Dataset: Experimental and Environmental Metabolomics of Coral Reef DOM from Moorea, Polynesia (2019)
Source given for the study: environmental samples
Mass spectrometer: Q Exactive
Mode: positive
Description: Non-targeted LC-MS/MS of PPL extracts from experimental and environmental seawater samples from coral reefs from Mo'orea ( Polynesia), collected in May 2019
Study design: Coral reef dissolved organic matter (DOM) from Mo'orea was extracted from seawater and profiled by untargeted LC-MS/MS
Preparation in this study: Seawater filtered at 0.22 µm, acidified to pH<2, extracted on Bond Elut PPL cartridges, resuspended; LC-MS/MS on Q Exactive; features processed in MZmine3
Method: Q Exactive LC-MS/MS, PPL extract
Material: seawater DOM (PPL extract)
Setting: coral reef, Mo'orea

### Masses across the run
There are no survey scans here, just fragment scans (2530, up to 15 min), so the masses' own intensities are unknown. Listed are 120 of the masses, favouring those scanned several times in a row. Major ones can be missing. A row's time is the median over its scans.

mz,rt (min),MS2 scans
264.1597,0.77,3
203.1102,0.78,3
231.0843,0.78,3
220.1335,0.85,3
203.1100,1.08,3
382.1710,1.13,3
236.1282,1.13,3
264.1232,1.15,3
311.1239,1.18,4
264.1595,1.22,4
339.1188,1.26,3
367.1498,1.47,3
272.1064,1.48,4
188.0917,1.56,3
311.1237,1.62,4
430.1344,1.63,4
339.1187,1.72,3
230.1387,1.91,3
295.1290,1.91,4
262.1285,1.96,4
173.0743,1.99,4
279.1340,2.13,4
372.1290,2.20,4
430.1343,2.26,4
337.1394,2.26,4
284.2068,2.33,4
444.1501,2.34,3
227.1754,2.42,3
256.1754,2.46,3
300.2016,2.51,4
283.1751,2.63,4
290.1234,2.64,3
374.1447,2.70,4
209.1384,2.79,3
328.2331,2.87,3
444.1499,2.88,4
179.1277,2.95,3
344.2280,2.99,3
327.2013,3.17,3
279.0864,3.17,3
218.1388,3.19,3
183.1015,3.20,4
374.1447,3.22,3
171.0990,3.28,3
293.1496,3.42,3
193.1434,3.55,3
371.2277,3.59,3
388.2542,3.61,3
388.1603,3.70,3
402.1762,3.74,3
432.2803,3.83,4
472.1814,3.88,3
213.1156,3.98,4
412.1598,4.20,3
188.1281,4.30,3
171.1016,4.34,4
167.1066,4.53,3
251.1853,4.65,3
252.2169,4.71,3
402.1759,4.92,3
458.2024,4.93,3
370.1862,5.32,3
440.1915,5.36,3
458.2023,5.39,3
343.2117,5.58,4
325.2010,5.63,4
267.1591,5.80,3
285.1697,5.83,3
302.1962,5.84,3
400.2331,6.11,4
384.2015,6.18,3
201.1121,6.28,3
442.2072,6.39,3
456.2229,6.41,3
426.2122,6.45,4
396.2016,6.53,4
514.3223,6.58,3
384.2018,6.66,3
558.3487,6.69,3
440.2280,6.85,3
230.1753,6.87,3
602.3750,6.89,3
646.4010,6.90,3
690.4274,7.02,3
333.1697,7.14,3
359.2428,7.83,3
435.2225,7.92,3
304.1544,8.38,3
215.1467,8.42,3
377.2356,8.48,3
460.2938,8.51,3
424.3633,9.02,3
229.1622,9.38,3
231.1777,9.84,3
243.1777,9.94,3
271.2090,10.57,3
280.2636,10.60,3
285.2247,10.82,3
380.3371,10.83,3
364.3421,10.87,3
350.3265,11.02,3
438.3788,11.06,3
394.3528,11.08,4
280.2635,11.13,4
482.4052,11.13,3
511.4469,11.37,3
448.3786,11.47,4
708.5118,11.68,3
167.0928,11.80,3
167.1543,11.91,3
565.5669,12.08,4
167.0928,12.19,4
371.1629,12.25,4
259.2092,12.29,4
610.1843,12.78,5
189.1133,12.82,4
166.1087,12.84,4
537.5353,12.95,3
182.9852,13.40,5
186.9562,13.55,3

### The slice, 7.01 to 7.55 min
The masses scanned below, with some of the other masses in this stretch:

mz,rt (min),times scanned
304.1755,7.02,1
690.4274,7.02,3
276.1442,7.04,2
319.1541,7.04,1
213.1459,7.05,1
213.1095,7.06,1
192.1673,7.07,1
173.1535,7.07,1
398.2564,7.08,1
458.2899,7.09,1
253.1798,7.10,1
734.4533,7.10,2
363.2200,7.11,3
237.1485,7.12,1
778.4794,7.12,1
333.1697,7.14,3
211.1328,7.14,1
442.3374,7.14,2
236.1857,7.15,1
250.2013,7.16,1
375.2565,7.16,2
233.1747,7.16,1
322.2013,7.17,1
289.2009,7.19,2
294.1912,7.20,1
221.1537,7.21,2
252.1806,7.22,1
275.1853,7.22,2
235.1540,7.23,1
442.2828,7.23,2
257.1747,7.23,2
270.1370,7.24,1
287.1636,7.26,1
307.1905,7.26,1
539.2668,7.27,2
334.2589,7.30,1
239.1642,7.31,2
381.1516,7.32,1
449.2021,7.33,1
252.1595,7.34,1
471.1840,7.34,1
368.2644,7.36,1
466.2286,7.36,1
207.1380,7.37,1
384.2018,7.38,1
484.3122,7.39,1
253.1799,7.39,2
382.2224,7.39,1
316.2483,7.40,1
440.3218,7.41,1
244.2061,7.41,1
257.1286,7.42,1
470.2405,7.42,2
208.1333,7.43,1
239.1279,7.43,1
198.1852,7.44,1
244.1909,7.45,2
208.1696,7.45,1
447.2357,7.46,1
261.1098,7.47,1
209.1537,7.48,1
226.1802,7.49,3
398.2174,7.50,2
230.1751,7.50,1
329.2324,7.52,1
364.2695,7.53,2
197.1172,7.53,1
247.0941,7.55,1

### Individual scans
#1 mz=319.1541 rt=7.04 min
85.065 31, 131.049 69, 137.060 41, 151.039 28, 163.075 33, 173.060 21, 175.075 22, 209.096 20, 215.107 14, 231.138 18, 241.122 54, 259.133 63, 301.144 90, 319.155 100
Ion formula C18H23O5+; adduct and structure open. (p = 0.99).
Peak assignments: 319.155 = C18H23O5+ (precursor) | 301.144 = C18H21O4+ (loss of H2O) | 259.133 = C16H19O3+ (loss of C2H4O2) | 241.122 = C16H17O2+ (loss of C2H6O3) | 231.138 = C15H19O2+ (loss of C3H4O3) | 215.107 = C14H15O2+ | 209.096 = C15H13O+ | 175.075 = C11H11O2+ | 173.060 = C11H9O2+ | 163.075 = C10H11O2+ | 151.039 = C8H7O3+ | 137.060 = C8H9O2+ | 131.049 = C9H7O+ | 85.065 = C5H9O+

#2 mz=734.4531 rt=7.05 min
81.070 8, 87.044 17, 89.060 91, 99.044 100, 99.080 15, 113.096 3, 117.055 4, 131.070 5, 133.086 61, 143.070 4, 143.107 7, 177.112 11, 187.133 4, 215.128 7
Ion C33H68NO16+, likely [M+NH4]+ of C33H64O16; structure open. (p = 0.97).
Peak assignments: 215.128 = C11H19O4+ | 177.112 = C8H17O4+ | 143.107 = C8H15O2+ | 133.086 = C6H13O3+ | 131.070 = C6H11O3+ | 117.055 = C5H9O3+ | 99.080 = C6H11O+ | 99.044 = C5H7O2+ | 89.060 = C4H9O2+ | 87.044 = C4H7O2+ | 81.070 = C6H9+

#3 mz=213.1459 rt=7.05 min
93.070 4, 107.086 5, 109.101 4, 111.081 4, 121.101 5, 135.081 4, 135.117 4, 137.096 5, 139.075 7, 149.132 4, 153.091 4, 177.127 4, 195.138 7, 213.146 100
Best ion formula, uncertain: C10H22NaO3+. Another ion of the same compound would help confirm this.

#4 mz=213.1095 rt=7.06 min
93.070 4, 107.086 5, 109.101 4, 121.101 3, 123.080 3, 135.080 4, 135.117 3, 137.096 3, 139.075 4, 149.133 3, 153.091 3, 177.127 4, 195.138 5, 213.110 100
Best ion formula, uncertain: C9H18NaO4+. This scan alone may not settle the call. (p = 0.74).
Peak assignments: 213.110 = C9H18NaO4+ (precursor) | 153.091 = C9H13O2+ | 139.075 = C8H11O2+ | 137.096 = C9H13O+ | 135.080 = C9H11O+ | 123.080 = C8H11O+ | 121.101 = C9H13+ | 109.101 = C8H13+ | 107.086 = C8H11+ | 93.070 = C7H9+

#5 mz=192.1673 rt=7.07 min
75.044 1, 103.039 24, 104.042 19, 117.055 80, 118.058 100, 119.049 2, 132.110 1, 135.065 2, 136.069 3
No confident match or formula.

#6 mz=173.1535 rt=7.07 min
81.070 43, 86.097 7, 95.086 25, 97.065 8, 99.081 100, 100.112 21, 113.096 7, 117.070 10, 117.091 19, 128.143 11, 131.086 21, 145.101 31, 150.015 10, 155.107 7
Ion C10H21O2+, likely [M+H]+ of C10H20O2; structure open. (p = 0.95).
Peak assignments: 117.091 = C6H13O2+ (loss of C4H8) | 113.096 = C7H13O+ (loss of C3H8O) | 99.081 = C6H11O+ (loss of C4H10O) | 95.086 = C7H11+ | 81.070 = C6H9+

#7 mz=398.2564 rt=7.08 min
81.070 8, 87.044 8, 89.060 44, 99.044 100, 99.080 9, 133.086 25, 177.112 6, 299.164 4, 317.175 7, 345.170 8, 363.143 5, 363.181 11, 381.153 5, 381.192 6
By mass alone: 133.086 C6H13O3+, 99.080 C6H11O+, 99.044 C5H7O2+, 89.060 C4H9O2+, 87.044 C4H7O2+, 81.070 C6H9+.

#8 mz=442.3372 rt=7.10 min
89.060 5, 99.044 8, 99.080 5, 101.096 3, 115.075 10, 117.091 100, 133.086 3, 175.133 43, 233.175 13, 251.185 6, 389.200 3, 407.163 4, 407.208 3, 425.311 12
Likely PPG (7), CC(O)COC(C)COC(C)COC(C)COC(C)COC(C)COC(C)CO (C21H44O8, [M+NH4]+). (p = 0.73). Class: Organooxygen compounds.
Peak assignments: 425.311 = C21H45O8+ (loss of NH3) | 251.185 = C12H27O5+ | 233.175 = C12H25O4+ | 175.133 = C9H19O3+ | 117.091 = C6H13O2+ | 115.075 = C6H11O2+ | 99.080 = C6H11O+ | 99.044 = C5H7O2+ | 89.060 = C4H9O2+ (*COC(C)CO)
Possible structures for C21H44O8 [M+NH4]+ (probability): PPG (7), CC(O)COC(C)COC(C)COC(C)COC(C)COC(C)COC(C)CO 0.73 | CC(O)COCC(C)OCC(C)OCC(C)OCC(C)OCC(C)OCC(C)O 0.04 | other 0.23

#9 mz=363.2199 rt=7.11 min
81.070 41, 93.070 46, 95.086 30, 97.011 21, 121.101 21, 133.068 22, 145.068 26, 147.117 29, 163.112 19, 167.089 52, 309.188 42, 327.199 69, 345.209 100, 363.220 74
Best ion formula, uncertain: C18H35O5S+. (p = 0.59).
Peak assignments: 363.220 = C18H35O5S+ (precursor) | 345.209 = C18H33O4S+ (loss of H2O) | 327.199 = C18H31O3S+ (loss of 2 H2O) | 309.188 = C18H29O2S+ (loss of 3 H2O) | 167.089 = C10H15S+ | 163.112 = C11H15O+ | 147.117 = C11H15+ | 145.068 = C7H13OS+ | 133.068 = C6H13OS+ | 121.101 = C9H13+ | 97.011 = C5H5S+ | 95.086 = C7H11+ | 93.070 = C7H9+ | 81.070 = C6H9+

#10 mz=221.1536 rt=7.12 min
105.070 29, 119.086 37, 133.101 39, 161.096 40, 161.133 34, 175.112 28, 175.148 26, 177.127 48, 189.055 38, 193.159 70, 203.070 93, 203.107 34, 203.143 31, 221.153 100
Ion formula C14H21O2+; adduct and structure open. (p = 1.00).
Peak assignments: 221.153 = C14H21O2+ (precursor) | 203.143 = C14H19O+ (loss of H2O) | 193.159 = C13H21O+ (loss of CO) | 177.127 = C12H17O+ (loss of C2H4O) | 175.148 = C13H19+ (loss of CH2O2) | 175.112 = C12H15O+ (loss of C2H6O) | 161.133 = C12H17+ (loss of C2H4O2) | 161.096 = C11H13O+ (loss of C3H8O) | 133.101 = C10H13+ (loss of C4H8O2) | 119.086 = C9H11+ | 105.070 = C8H9+

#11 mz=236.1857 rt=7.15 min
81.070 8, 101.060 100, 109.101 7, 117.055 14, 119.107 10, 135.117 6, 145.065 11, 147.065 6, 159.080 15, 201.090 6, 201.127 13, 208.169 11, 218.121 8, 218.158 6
Ion C11H26NO4+, likely [M+NH4]+ of C11H22O4; structure open. (p = 0.86).
Peak assignments: 135.117 = C10H15+ | 119.107 = C6H15O2+ | 117.055 = C5H9O3+ | 109.101 = C8H13+ | 101.060 = C5H9O2+ | 81.070 = C6H9+

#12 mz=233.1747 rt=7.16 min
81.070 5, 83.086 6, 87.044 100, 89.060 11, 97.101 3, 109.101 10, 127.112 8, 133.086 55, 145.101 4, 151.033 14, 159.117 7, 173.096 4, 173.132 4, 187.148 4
Ion C12H25O4+, likely [M+H]+ of C12H24O4; structure open. (p = 0.72).
Peak assignments: 145.101 = C11H13+ | 133.086 = C6H13O3+ | 127.112 = C8H15O+ | 109.101 = C8H13+ | 89.060 = C4H9O2+ | 87.044 = C4H7O2+ | 83.086 = C6H11+ | 81.070 = C6H9+

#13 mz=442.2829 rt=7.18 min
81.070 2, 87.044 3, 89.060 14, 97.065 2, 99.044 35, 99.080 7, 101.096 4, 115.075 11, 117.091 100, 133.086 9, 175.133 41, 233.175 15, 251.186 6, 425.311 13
Tentative formulas, best first: C20H44NO7S+ 0.08. By mass alone: 133.086 C6H13O3+, 117.091 C6H13O2+, 115.075 C6H11O2+, 99.080 C6H11O+, 99.044 C5H7O2+, 89.060 C4H9O2+.

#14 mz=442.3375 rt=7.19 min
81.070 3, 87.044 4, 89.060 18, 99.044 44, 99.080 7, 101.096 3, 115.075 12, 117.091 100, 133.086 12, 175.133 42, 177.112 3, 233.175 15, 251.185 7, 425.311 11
Tentatively PPG (7), CC(O)COC(C)COC(C)COC(C)COC(C)COC(C)COC(C)CO or a related isomer (C21H44O8, [M+NH4]+). (p = 0.56).
Peak assignments: 425.311 = C21H45O8+ (loss of NH3) | 251.185 = C12H27O5+ | 233.175 = C12H25O4+ | 175.133 = C9H19O3+ | 133.086 = C6H13O3+ | 117.091 = C6H13O2+ | 115.075 = C6H11O2+ | 99.080 = C6H11O+ | 99.044 = C5H7O2+ | 89.060 = C4H9O2+

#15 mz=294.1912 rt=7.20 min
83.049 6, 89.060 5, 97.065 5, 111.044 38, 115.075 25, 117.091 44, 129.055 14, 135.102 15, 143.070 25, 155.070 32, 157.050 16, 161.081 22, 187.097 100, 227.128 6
Ion C13H28NO6+, likely [M+NH4]+ of C13H24O6; structure open. (p = 0.99).
Peak assignments: 227.128 = C12H19O4+ | 161.081 = C7H13O4+ | 157.050 = C7H9O4+ | 155.070 = C8H11O3+ | 143.070 = C7H11O3+ | 135.102 = C6H15O3+ | 129.055 = C6H9O3+ | 117.091 = C6H13O2+ | 115.075 = C6H11O2+ | 111.044 = C6H7O2+ | 97.065 = C6H9O+ | 89.060 = C4H9O2+ | 83.049 = C5H7O+

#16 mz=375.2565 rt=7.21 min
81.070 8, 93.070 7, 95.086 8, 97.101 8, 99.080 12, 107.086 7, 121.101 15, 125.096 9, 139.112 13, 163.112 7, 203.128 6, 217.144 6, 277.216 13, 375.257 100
Tentative formulas, best first: C20H39O4S+ 0.55. Top candidate: [M+H]+ of C20H38O4S. Under C20H39O4S+: assigned ions: 277.216 C18H29O2+, 217.144 C11H21O4+, 203.128 C10H19O4+, 163.112 C11H15O+, 139.112 C9H15O+, 125.096 C8H13O+, 121.101 C9H13+, 107.086 C8H11+, 99.080 C6H11O+, 97.101 C7H13+, 95.086 C7H11+, 93.070 C7H9+, 81.070 C6H9+.

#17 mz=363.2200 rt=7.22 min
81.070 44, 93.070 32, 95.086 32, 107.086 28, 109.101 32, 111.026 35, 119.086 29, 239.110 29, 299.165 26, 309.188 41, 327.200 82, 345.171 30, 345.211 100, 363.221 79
Best ion formula, uncertain: C18H35O5S+. The call may need more than this one scan. (p = 0.57).
Peak assignments: 363.221 = C18H35O5S+ (precursor) | 309.188 = C18H29O2S+ (loss of 3 H2O) | 119.086 = C9H11+ | 111.026 = C6H7S+ | 109.101 = C8H13+ | 107.086 = C8H11+ | 95.086 = C7H11+ | 93.070 = C7H9+ | 81.070 = C6H9+

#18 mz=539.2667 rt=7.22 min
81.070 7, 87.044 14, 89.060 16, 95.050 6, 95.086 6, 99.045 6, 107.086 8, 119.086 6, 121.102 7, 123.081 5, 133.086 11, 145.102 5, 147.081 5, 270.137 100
The ion at 270.137 would be the monomer if this is a proton-bound dimer. By mass alone: 145.102 C11H13+, 133.086 C6H13O3+, 123.081 C8H11O+, 119.086 C9H11+, 107.086 C8H11+, 95.086 C7H11+, 95.050 C6H7O+, 89.060 C4H9O2+, 87.044 C4H7O2+.

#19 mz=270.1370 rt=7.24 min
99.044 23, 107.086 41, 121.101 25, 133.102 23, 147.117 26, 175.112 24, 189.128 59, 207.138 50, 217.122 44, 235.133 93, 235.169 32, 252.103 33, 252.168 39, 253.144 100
By mass alone: 147.117 C11H15+, 133.102 C10H13+, 121.101 C9H13+, 107.086 C8H11+.

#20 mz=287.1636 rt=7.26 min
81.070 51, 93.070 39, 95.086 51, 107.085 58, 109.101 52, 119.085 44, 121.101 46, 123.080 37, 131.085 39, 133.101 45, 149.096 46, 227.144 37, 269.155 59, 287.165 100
Best ion formula, uncertain: C18H23O3+. (p = 0.88).
Peak assignments: 287.165 = C18H23O3+ (precursor) | 227.144 = C16H19O+ (loss of C2H4O2) | 149.096 = C10H13O+ | 133.101 = C10H13+ | 131.085 = C10H11+ | 123.080 = C8H11O+ | 121.101 = C9H13+ | 119.085 = C9H11+ | 109.101 = C8H13+ | 107.085 = C8H11+ | 95.086 = C7H11+ | 93.070 = C7H9+ | 81.070 = C6H9+
Possible structures for C18H22O3 [M+H]+ (probability): CC12CC(=O)C3C4CCC(=O)C=C4CCC3C1CCC2=O 0.12 | CC12CCC3C4CCC(=O)C=C4CC(=O)C3C1CCC2=O 0.04 | CC12CCC3C(=O)CCC(=O)C=C=CCC3C1CCC2=O 0.04 | other 0.80

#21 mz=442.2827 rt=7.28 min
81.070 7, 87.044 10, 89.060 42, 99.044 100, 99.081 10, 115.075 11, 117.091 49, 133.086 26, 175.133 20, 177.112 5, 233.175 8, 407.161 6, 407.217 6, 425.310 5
By mass alone: 133.086 C6H13O3+, 117.091 C6H13O2+, 115.075 C6H11O2+, 99.081 C6H11O+, 99.044 C5H7O2+, 89.060 C4H9O2+, 87.044 C4H7O2+, 81.070 C6H9+.

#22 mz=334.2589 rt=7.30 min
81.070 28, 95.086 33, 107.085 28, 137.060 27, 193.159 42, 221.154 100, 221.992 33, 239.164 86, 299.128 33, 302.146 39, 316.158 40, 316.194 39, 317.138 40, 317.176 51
Ion C17H36NO5+, likely [M+NH4]+ of C17H32O5; structure open. (p = 0.84).
Peak assignments: 239.164 = C14H23O3+ | 221.154 = C14H21O2+ | 137.060 = C8H9O2+ | 107.085 = C8H11+ | 95.086 = C7H11+ | 81.070 = C6H9+

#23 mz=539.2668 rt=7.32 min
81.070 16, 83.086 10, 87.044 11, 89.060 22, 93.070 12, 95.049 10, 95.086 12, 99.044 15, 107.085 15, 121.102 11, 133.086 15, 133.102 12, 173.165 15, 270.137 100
The ion at 270.137 would be the monomer if this is a proton-bound dimer. By mass alone: 173.165 C9H21N2O+, 133.102 C10H13+, 133.086 C6H13O3+, 121.102 C9H13+, 107.085 C8H11+, 99.044 C5H7O2+, 95.086 C7H11+, 95.049 C6H7O+, 93.070 C7H9+, 89.060 C4H9O2+, 87.044 C4H7O2+, 81.070 C6H9+.

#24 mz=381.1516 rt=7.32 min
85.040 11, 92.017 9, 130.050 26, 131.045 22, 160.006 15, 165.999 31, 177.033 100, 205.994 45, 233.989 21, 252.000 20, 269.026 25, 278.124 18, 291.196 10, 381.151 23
Best ion formula, uncertain: C15H29N2O5S2+. (p = 0.61).
Peak assignments: 381.151 = C15H29N2O5S2+ (precursor) | 278.124 = C12H24NO2S2+ | 269.026 = C7H13N2O5S2+ | 252.000 = C7H10NO5S2+ | 205.994 = C6H8NO3S2+ | 165.999 = C4H8NO2S2+ | 160.006 = C5H6NO3S+ | 131.045 = C4H7N2O3+ | 130.050 = C5H8NO3+ | 92.017 = C2H6NOS+ | 85.040 = C3H5N2O+

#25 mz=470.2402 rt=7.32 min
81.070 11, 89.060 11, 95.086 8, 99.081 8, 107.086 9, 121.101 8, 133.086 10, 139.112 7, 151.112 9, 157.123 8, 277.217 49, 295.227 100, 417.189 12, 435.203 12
Best ion formula, uncertain: C23H36NO9+. This scan alone may not settle the call. (p = 0.74).
Peak assignments: 295.227 = C18H31O3+ | 277.217 = C18H29O2+ | 157.123 = C9H17O2+ | 151.112 = C10H15O+ | 139.112 = C9H15O+ | 133.086 = C6H13O3+ | 121.101 = C9H13+ | 107.086 = C8H11+ | 99.081 = C6H11O+ | 95.086 = C7H11+ | 89.060 = C4H9O2+ | 81.070 = C6H9+

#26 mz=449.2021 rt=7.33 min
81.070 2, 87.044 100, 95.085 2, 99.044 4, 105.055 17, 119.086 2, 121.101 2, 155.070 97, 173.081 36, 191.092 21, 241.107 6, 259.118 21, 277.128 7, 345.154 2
Tentatively CC(O)CC(=O)OC(C)CC(=O)OC(C)CC(=O)OC(C)CC(=O)OC(C)CC(=O)O (C20H32O11, [M+H]+). (p = 0.52). Class: Carboxylic acids and derivatives.
Peak assignments: 277.128 = C12H21O7+ | 259.118 = C12H19O6+ | 241.107 = C12H17O5+ | 191.092 = C8H15O5+ | 173.081 = C8H13O4+ | 155.070 = C8H11O3+ | 105.055 = C4H9O3+ | 99.044 = C5H7O2+ | 87.044 = C4H7O2+
Possible structures (probability): CC(O)CC(=O)OC(C)CC(=O)OC(C)CC(=O)OC(C)CC(=O)OC(C)CC(=O)O as [M+H]+ 0.52 | CC(O)CC(=O)OC(C)CC(=O)OCC(OC(=O)CC(C)OC(=O)CC(C)O)C(O)CO as [M+H-H2O]+ 0.06 | CC(O)CC(=O)OC(C)CC(=O)OCC(O)C(O)COC(=O)CC(C)OC(=O)CC(C)O as [M+H-H2O]+ 0.05 | CC(O)CC(=O)OC(C)CC(=O)OC(CO)C(CO)OC(=O)CC(C)OC(=O)CC(C)O as [M+H-H2O]+ 0.05 | CC(O)CC(=O)OCC(OC(=O)CC(C)O)C(COC(=O)CC(C)O)OC(=O)CC(C)O as [M+H-H2O]+ 0.04 | other 0.28

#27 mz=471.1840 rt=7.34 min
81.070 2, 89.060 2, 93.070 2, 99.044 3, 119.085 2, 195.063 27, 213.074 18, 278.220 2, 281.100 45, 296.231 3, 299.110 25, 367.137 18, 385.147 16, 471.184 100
Elutes with scan 26, and together they fit one molecule, C20H32O11, as [M+H]+ there and [M+Na]+ here. Likely CC(O)CC(=O)OC(C)CC(=O)OC(C)CC(=O)OC(C)CC(=O)OC(C)CC(=O)O (C20H32O11, [M+Na]+). (p = 0.76). Class: Carboxylic acids and derivatives.
Peak assignments: 471.184 = C20H32NaO11+ (precursor) | 385.147 = C16H26NaO9+ (loss of C4H6O2) | 367.137 = C16H24NaO8+ | 299.110 = C12H20NaO7+ | 281.100 = C12H18NaO6+ | 213.074 = C8H14NaO5+ | 195.063 = C8H12NaO4+ | 119.085 = C9H11+ | 99.044 = C5H7O2+ | 89.060 = C4H9O2+
Possible structures for C20H32O11 [M+Na]+ (probability): CC(O)CC(=O)OC(C)CC(=O)OC(C)CC(=O)OC(C)CC(=O)OC(C)CC(=O)O 0.76 | other 0.24

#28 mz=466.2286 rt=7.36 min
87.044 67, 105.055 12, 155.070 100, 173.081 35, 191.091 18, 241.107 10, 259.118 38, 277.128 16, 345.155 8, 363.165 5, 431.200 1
Comes out with scan 27, and the two masses fit one molecule, C20H32O11, as [M+Na]+ there and [M+NH4]+ here. Likely CC(O)CC(=O)OC(C)CC(=O)OC(C)CC(=O)OC(C)CC(=O)OC(C)CC(=O)O (C20H32O11, [M+NH4]+). (p = 0.74). Class: Carboxylic acids and derivatives.
Peak assignments: 363.165 = C16H27O9+ | 345.155 = C16H25O8+ | 277.128 = C12H21O7+ | 259.118 = C12H19O6+ | 241.107 = C12H17O5+ | 191.091 = C8H15O5+ | 173.081 = C8H13O4+ | 155.070 = C8H11O3+ | 105.055 = C4H9O3+ | 87.044 = C4H7O2+
Possible structures for C20H32O11 [M+NH4]+ (probability): CC(O)CC(=O)OC(C)CC(=O)OC(C)CC(=O)OC(C)CC(=O)OC(C)CC(=O)O 0.74 | other 0.26

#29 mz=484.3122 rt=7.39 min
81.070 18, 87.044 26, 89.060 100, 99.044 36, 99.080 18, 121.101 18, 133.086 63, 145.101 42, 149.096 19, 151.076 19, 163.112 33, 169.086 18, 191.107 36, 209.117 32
Ion C22H46NO10+, likely [M+NH4]+ of C22H42O10; structure open. (p = 0.80).
Peak assignments: 209.117 = C12H17O3+ | 191.107 = C12H15O2+ | 169.086 = C9H13O3+ | 163.112 = C11H15O+ | 151.076 = C9H11O2+ | 149.096 = C10H13O+ | 145.101 = C11H13+ | 133.086 = C6H13O3+ | 121.101 = C9H13+ | 99.080 = C6H11O+ | 99.044 = C5H7O2+ | 89.060 = C4H9O2+ | 87.044 = C4H7O2+ | 81.070 = C6H9+

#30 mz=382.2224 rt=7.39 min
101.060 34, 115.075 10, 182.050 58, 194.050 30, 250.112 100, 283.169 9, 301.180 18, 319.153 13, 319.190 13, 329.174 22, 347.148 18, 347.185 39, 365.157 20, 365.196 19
Ion C20H32NO6+, likely [M+NH4]+ of C20H28O6; structure open. Some main peaks are unassigned, so the spectrum may be mixed.

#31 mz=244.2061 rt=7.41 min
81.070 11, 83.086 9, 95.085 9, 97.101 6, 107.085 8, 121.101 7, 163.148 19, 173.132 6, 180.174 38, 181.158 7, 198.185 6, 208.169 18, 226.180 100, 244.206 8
Best ion formula, uncertain: C17H26N+. This scan alone may not settle the call. Some main peaks are unassigned, so the spectrum may be mixed.

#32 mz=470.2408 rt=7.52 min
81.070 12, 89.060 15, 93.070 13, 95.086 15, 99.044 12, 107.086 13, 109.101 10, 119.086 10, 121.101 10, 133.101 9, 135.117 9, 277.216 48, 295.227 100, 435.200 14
By mass alone: 135.117 C10H15+, 133.101 C10H13+, 121.101 C9H13+, 119.086 C9H11+, 109.101 C8H13+, 107.086 C8H11+, 99.044 C5H7O2+, 95.086 C7H11+, 93.070 C7H9+, 89.060 C4H9O2+, 81.070 C6H9+.

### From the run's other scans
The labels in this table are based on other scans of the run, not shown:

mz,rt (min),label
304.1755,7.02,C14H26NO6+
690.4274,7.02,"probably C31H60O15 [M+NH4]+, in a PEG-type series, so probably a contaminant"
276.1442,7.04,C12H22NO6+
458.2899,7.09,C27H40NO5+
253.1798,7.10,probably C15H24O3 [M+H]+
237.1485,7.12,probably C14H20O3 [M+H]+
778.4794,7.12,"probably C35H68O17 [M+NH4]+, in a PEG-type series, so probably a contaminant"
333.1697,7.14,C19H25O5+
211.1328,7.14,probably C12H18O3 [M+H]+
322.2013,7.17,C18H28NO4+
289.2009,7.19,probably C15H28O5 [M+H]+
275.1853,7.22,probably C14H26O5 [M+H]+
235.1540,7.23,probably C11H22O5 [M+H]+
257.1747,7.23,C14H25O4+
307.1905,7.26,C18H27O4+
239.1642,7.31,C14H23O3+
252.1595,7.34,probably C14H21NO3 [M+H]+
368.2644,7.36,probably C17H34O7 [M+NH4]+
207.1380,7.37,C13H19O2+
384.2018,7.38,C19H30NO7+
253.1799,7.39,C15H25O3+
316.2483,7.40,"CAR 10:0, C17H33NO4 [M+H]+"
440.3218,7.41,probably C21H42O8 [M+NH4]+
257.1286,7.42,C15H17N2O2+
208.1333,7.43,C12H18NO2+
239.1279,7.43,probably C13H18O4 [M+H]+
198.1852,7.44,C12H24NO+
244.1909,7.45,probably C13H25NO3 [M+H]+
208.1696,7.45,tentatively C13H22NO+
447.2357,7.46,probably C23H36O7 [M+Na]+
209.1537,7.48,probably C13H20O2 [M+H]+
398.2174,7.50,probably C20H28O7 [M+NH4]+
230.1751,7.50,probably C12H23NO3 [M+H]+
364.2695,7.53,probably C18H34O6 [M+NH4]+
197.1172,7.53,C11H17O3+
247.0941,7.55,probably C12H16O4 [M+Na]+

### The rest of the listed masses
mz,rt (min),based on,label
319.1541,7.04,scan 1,C18H23O5+
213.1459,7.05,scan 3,tentatively C10H22NaO3+
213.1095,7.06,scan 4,tentatively C9H18NaO4+
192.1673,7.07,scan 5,no label
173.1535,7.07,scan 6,probably C10H20O2 [M+H]+
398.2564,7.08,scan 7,no label
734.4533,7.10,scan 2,"probably C33H64O16 [M+NH4]+, in a PEG-type series, so probably a contaminant"
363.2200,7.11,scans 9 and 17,tentatively C18H35O5S+
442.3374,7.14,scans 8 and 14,"likely PPG (7), C21H44O8 [M+NH4]+, usually a lab contaminant"
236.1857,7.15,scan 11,probably C11H22O4 [M+NH4]+
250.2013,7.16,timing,probably [M+NH4]+ of the molecule that gives 233.1747 (C12H24O4)
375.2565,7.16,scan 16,no label
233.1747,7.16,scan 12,probably C12H24O4 [M+H]+
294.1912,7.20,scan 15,probably C13H24O6 [M+NH4]+
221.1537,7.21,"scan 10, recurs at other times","C14H21O2+ (perhaps background, or a peak's tail)"
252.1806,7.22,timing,probably [M+NH4]+ of the molecule that gives 235.1540 (C11H22O5)
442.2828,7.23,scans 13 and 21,no label
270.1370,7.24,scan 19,no label
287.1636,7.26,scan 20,tentatively C18H23O3+
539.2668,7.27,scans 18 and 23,no label
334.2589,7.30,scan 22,probably C17H32O5 [M+NH4]+
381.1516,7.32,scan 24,tentatively C15H29N2O5S2+
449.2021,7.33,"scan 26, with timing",probably [M+H]+ of the molecule that gives 466.2286 (C20H32O11)
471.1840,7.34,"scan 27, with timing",probably [M+Na]+ of the molecule that gives 466.2286 (C20H32O11)
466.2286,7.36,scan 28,"likely CC(O)CC(=O)OC(C)CC(=O)OC(C)CC(=O)OC(C)CC(=O)OC(C)CC(=O)O, C20H32O11 [M+NH4]+"
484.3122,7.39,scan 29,probably C22H42O10 [M+NH4]+
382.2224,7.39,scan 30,probably C20H28O6 [M+NH4]+ (the spectrum may be mixed)
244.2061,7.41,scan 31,tentatively C17H26N+ (the spectrum may be mixed)
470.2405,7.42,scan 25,tentatively C23H36NO9+
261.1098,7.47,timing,probably [M+Na]+ of the molecule that gives 239.1279 (C13H18O4)
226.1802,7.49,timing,probably [M+NH4]+ of the molecule that gives 209.1537 (C13H20O2)
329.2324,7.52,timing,probably [M+H-H2O]+ of the molecule that gives 364.2695 (C18H34O6)

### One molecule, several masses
- At 7.16 min, 2 masses probably come from one molecule, C12H24O4: 233.1747 [M+H]+ and 250.2013 [M+NH4]+.
- At 7.23 min, 2 masses probably come from one molecule, C11H22O5: 235.1540 [M+H]+ and 252.1806 [M+NH4]+.
- At 7.36 min, 3 masses probably come from one molecule, likely CC(O)CC(=O)OC(C)CC(=O)OC(C)CC(=O)OC(C)CC(=O)OC(C)CC(=O)O (C20H32O11): 466.2286 [M+NH4]+, 449.2021 [M+H]+ and 471.1840 [M+Na]+.
- At 7.43 min, 2 masses probably come from one molecule, C13H18O4: 239.1279 [M+H]+ and 261.1098 [M+Na]+.
- At 7.48 min, 2 masses probably come from one molecule, C13H20O2: 209.1537 [M+H]+ and 226.1802 [M+NH4]+.
- At 7.53 min, 2 masses probably come from one molecule, C18H34O6: 364.2695 [M+NH4]+ and 329.2324 [M+H-H2O]+.